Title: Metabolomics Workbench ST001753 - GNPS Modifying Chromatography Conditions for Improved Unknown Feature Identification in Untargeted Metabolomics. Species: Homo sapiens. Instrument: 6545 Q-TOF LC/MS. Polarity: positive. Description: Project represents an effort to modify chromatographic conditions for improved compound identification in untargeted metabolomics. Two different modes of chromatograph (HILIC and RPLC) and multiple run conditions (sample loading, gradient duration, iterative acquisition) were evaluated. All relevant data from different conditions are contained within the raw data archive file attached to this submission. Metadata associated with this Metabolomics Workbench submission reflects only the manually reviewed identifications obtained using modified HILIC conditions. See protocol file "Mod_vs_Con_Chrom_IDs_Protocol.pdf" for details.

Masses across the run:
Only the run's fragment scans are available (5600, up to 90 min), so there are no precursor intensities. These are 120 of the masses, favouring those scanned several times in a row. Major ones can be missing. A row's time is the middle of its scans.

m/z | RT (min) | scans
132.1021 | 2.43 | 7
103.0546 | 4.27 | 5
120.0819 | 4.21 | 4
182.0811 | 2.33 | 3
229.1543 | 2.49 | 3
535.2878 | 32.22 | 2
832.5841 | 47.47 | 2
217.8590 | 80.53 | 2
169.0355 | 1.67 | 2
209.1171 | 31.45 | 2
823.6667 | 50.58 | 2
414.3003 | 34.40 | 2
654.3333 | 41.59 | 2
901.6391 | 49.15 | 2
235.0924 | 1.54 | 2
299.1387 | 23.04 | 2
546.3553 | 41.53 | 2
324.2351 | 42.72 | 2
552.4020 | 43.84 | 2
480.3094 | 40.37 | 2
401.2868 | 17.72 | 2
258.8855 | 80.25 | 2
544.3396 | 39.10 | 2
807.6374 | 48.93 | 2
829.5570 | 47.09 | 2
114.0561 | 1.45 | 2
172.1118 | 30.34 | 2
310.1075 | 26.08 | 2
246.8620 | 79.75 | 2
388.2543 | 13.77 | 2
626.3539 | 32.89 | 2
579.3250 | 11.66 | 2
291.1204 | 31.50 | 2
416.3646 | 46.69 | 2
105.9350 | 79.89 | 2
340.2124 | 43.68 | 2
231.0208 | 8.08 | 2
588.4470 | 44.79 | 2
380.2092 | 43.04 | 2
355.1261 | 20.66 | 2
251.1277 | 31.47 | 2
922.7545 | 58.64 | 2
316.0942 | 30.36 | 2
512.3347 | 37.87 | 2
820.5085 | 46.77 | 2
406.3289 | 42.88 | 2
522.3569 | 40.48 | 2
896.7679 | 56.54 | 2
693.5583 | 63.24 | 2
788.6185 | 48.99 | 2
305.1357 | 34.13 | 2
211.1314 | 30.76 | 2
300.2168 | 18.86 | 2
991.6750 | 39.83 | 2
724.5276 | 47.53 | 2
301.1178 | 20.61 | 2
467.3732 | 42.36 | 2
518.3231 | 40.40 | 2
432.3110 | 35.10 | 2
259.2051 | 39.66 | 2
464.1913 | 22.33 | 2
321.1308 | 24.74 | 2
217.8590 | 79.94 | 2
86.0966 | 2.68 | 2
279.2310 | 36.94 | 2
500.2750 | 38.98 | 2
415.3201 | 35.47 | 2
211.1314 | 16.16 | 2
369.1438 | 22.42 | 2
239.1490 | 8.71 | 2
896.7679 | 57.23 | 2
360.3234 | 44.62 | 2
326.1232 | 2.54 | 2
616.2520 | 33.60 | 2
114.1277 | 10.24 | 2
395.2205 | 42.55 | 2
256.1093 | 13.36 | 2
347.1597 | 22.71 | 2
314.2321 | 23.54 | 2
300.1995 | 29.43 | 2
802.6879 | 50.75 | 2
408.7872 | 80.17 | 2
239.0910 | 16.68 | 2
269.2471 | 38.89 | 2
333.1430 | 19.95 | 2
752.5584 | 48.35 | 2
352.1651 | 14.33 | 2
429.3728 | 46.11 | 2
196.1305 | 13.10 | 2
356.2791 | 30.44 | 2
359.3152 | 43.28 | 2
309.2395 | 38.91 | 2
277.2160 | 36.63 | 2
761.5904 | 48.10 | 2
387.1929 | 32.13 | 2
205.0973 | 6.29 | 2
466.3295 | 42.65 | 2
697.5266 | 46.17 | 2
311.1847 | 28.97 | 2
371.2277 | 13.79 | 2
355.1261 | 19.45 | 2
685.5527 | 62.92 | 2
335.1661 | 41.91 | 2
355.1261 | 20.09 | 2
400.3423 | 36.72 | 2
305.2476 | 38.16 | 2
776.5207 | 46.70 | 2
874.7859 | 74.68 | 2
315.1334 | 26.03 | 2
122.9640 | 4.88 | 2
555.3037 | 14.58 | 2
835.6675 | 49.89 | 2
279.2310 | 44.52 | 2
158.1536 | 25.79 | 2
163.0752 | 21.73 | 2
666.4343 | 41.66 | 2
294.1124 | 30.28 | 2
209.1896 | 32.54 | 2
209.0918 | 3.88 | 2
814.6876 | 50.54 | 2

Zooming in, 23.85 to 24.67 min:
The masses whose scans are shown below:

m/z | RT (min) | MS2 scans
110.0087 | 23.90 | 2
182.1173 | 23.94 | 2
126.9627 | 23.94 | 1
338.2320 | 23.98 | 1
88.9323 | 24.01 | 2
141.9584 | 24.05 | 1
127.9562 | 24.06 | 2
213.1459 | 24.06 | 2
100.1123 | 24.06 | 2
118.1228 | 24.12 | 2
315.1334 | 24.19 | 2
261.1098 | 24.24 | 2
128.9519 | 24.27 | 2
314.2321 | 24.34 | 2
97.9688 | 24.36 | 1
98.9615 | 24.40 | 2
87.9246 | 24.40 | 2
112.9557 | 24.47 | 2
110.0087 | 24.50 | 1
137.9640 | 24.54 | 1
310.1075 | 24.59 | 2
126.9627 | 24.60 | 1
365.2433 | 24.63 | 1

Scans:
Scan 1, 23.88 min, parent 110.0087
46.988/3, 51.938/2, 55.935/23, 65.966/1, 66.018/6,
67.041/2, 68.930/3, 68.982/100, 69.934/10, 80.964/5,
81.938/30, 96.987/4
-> Reads as inorganic or metal-containing ion.

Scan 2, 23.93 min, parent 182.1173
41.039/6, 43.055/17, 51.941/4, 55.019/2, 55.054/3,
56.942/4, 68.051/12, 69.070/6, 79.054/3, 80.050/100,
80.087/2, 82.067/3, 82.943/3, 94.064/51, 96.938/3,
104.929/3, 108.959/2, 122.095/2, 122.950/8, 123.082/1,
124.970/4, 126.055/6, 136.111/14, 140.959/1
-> [M+H]+ of C10H15NO2; best candidate, uncertain: 4-methyl-2-(1h-pyrrol-1-yl)pentanoic acid, CC(C)CC(C(=O)O)n1cccc1. Likely class: Carboxylic acids and derivatives.
Ranked candidates for C10H15NO2 [M+H]+:
4-methyl-2-(1h-pyrrol-1-yl)pentanoic acid, CC(C)CC(C(=O)O)n1cccc1 0.68
3-methyl-2-(pyrrol-1-ylmethyl)butanoic acid, CC(C)C(Cn1cccc1)C(=O)O 0.03
other 0.29
Peak assignments:
41.039 C3H5+
43.055 C3H7+
68.051 C4H6N+
69.070 C5H9+
80.050 C5H6N+
94.064 C6H8N+
126.055 C6H8NO2+
136.111 C9H14N+

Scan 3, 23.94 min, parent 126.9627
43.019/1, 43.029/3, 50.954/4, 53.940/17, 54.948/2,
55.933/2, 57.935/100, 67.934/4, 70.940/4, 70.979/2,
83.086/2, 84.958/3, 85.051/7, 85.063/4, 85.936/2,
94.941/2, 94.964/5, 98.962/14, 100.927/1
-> Reads as inorganic or metal-containing ion.

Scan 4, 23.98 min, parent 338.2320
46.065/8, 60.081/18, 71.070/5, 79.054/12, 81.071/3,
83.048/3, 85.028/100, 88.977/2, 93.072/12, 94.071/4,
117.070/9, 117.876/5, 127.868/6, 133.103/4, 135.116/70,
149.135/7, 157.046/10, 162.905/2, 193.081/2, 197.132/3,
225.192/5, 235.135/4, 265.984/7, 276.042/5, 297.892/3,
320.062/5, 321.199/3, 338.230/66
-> Tentatively the lipid CAR 12:3 (C19H31NO4, [M+H]+).
Peak assignments:
46.065 C2H8N+
60.081 C3H10N+
79.054 C6H7+
85.028 C4H5O2+
117.070 C9H9+
135.116 C10H15+
338.230 C19H32NO4+ (precursor)

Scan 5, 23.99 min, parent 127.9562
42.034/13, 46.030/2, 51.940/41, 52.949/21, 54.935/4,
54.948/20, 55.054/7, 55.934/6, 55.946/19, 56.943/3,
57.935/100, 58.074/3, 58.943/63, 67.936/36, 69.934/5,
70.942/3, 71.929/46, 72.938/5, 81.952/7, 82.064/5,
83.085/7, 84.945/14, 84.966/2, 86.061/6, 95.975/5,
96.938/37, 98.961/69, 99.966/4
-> Reads as inorganic or metal-containing ion.

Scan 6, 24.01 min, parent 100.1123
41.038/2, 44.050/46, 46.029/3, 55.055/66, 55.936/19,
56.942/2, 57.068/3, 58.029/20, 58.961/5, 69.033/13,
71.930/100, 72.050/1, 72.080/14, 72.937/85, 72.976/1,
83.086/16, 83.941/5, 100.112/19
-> Ion C6H14N+, likely [M+H]+ of C6H13N; structure open. Some main peaks are unassigned, so the spectrum may be mixed.

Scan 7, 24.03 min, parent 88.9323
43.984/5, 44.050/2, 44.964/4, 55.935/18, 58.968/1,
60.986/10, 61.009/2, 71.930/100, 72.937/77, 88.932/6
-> Reads as inorganic or metal-containing ion.

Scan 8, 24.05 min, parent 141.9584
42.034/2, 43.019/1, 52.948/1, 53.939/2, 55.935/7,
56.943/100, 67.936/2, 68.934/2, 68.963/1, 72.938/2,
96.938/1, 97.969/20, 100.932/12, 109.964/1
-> Reads as inorganic or metal-containing ion.

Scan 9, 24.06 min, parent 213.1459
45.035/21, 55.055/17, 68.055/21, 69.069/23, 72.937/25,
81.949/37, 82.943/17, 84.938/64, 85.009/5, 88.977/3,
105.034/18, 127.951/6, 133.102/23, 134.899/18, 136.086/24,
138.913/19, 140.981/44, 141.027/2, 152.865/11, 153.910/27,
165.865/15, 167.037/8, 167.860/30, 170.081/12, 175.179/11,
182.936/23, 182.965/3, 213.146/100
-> No annotation.

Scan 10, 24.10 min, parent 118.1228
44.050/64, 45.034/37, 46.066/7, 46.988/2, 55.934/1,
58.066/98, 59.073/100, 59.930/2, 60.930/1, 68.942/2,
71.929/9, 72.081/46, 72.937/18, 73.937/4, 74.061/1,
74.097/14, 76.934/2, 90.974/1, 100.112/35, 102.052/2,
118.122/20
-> Likely N,N-Diethylethanolamine, CCN(CC)CCO (C6H15NO, [M+H]+). Likely class: Organonitrogen compounds.
Ranked candidates for C6H15NO [M+H]+:
N,N-Diethylethanolamine, CCN(CC)CCO 0.80
other 0.20
Peak assignments:
44.050 C2H6N+
45.034 C2H5O+
46.066 C2H8N+
58.066 C3H8N+
72.081 C4H10N+
74.097 C4H12N+
100.112 C6H14N+
118.122 C6H16NO+ (precursor)

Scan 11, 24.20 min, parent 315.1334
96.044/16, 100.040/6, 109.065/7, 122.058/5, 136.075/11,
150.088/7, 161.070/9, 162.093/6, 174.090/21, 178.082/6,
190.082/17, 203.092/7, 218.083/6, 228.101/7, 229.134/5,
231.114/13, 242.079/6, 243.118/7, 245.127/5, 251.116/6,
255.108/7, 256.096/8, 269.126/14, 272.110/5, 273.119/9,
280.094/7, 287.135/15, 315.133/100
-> Ion C17H19N2O4+, likely [M+H]+ of C17H18N2O4; structure open.
Peak assignments:
96.044 C5H6NO+
100.040 C4H6NO2+
109.065 C7H9O+
136.075 C8H10NO+
161.070 C9H9N2O+
174.090 C11H12NO+
228.101 C14H14NO2+
229.134 C14H17N2O+
231.114 C13H15N2O2+
242.079 C14H12NO3+
245.127 C14H17N2O2+
251.116 C16H15N2O+
256.096 C15H14NO3+
269.126 C16H17N2O2+
315.133 C17H19N2O4+ (precursor)

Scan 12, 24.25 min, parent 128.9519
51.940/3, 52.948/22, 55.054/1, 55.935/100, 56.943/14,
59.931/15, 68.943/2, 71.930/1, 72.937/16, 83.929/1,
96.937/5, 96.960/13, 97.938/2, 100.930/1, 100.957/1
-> Reads as inorganic or metal-containing ion.

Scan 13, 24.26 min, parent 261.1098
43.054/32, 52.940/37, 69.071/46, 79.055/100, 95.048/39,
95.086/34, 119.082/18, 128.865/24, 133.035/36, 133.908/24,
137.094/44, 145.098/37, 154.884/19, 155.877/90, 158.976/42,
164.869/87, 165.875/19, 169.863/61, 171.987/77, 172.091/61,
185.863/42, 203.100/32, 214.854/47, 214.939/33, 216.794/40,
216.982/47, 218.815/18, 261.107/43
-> Best ion formula, uncertain: C13H18NaO4+. Some main peaks are unassigned, so the spectrum may be mixed.

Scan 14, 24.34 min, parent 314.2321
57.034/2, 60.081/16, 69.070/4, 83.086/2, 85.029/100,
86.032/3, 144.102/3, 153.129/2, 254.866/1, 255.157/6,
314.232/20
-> CAR 10:1, C17H31NO4, [M+H]+; acylcarnitine by its class-specific fragments.
Peak assignments:
60.081 C3H10N+
69.070 C5H9+
85.029 C4H5O2+
255.157 C14H23O4+
314.232 C17H32NO4+ (precursor)

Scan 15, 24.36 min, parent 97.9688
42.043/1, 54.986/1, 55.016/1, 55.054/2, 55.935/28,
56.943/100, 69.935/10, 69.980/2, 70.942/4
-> Reads as inorganic or metal-containing ion.

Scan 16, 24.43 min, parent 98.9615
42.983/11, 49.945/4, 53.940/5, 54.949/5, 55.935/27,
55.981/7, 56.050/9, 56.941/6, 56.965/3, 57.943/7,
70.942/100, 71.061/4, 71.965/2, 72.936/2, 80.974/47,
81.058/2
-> Reads as inorganic or metal-containing ion.

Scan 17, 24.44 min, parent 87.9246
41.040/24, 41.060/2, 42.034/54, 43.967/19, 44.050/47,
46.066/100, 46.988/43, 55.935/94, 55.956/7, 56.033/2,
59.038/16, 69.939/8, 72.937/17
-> Unknown.

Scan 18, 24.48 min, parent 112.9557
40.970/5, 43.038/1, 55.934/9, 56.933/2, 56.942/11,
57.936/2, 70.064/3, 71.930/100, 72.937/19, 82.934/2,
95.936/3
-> Reads as inorganic or metal-containing ion.

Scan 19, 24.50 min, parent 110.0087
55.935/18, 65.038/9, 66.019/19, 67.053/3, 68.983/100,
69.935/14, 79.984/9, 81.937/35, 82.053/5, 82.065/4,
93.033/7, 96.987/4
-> Reads as inorganic or metal-containing ion.

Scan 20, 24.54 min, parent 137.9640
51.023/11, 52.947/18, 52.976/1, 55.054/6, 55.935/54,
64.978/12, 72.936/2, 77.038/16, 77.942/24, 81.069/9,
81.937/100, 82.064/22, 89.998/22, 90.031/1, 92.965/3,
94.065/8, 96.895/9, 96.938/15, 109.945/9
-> Reads as inorganic or metal-containing ion.

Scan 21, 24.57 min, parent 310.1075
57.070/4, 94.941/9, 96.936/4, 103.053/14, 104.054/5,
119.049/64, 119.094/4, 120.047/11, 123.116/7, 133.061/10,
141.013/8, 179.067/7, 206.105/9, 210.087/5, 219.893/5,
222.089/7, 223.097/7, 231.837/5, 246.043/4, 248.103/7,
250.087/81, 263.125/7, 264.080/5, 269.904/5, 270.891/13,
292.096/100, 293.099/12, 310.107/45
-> Tentatively O=C(O)CCc1nc(-c2ccc(O)cc2)c(-c2ccccc2)o1 or a related isomer (C18H15NO4, [M+H]+). Likely class: Azoles.
Ranked candidates for C18H15NO4 [M+H]+:
O=C(O)CCc1nc(-c2ccc(O)cc2)c(-c2ccccc2)o1 0.31
O=C(O)CCc1nc(-c2ccccc2)c(-c2ccc(O)cc2)o1 0.11
other 0.58
Peak assignments:
57.070 C4H9+
103.053 C8H7+
119.049 C8H7O+
250.087 C16H12NO2+
292.096 C18H14NO3+
310.107 C18H16NO4+ (precursor)

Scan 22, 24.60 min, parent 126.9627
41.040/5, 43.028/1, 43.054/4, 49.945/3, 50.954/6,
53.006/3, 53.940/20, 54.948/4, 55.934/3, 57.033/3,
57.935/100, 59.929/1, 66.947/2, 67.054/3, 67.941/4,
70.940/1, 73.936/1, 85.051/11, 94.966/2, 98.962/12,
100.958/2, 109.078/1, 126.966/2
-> Reads as inorganic or metal-containing ion.

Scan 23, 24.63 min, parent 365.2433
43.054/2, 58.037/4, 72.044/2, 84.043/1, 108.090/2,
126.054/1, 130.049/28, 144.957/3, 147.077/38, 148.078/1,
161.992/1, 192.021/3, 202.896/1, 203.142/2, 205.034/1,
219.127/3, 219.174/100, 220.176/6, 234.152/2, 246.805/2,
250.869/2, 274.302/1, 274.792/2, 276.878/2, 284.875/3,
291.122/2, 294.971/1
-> Ion C20H33N2O4+, likely [M+H]+ of C20H32N2O4; structure open. Likely class: Carboxylic acids and derivatives.
Ranked candidates for C20H32N2O4 [M+H]+:
CC(C)(C)c1cc(CNC(CCC(N)=O)C(=O)O)cc(C(C)(C)C)c1O (in silico) 0.22
other 0.78
Peak assignments:
130.049 C5H8NO3+
147.077 C5H11N2O3+
219.174 C15H23O+

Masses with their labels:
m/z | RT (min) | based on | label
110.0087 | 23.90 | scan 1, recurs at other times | probably an inorganic or metal-containing ion (perhaps background, or a peak's tail)
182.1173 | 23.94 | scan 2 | tentatively 4-methyl-2-(1h-pyrrol-1-yl)pentanoic acid, C10H15NO2 [M+H]+
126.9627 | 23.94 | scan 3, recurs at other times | probably an inorganic or metal-containing ion (perhaps background, or a peak's tail)
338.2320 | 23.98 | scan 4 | tentatively CAR 12:3, C19H31NO4 [M+H]+
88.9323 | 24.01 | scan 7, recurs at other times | probably an inorganic or metal-containing ion (perhaps background, or a peak's tail)
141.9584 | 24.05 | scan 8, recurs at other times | probably an inorganic or metal-containing ion (perhaps background, or a peak's tail)
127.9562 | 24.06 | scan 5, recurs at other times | probably an inorganic or metal-containing ion (perhaps background, or a peak's tail)
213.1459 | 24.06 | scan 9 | unknown
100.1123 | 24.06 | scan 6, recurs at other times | probably C6H13N [M+H]+ (the spectrum may be mixed) (perhaps background, or a peak's tail)
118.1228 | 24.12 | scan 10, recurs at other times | likely N,N-Diethylethanolamine, C6H15NO [M+H]+, usually a lab contaminant (perhaps background, or a peak's tail)
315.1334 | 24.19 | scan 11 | probably C17H18N2O4 [M+H]+
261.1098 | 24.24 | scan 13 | tentatively C13H18NaO4+ (the spectrum may be mixed)
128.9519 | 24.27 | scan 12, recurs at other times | probably an inorganic or metal-containing ion (perhaps background, or a peak's tail)
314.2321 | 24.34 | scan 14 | CAR 10:1, C17H31NO4 [M+H]+
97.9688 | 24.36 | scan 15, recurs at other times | probably an inorganic or metal-containing ion (perhaps background, or a peak's tail)
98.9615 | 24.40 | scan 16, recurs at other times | probably an inorganic or metal-containing ion (perhaps background, or a peak's tail)
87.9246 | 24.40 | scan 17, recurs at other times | unknown (perhaps background, or a peak's tail)
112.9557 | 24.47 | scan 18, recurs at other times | probably an inorganic or metal-containing ion (perhaps background, or a peak's tail)
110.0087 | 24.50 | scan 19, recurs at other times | probably an inorganic or metal-containing ion (perhaps background, or a peak's tail)
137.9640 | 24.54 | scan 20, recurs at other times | probably an inorganic or metal-containing ion (perhaps background, or a peak's tail)
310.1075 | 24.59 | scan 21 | tentatively O=C(O)CCc1nc(-c2ccc(O)cc2)c(-c2ccccc2)o1 or an isomer, C18H15NO4 [M+H]+
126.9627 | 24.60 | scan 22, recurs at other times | probably an inorganic or metal-containing ion (perhaps background, or a peak's tail)
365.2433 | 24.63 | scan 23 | probably C20H32N2O4 [M+H]+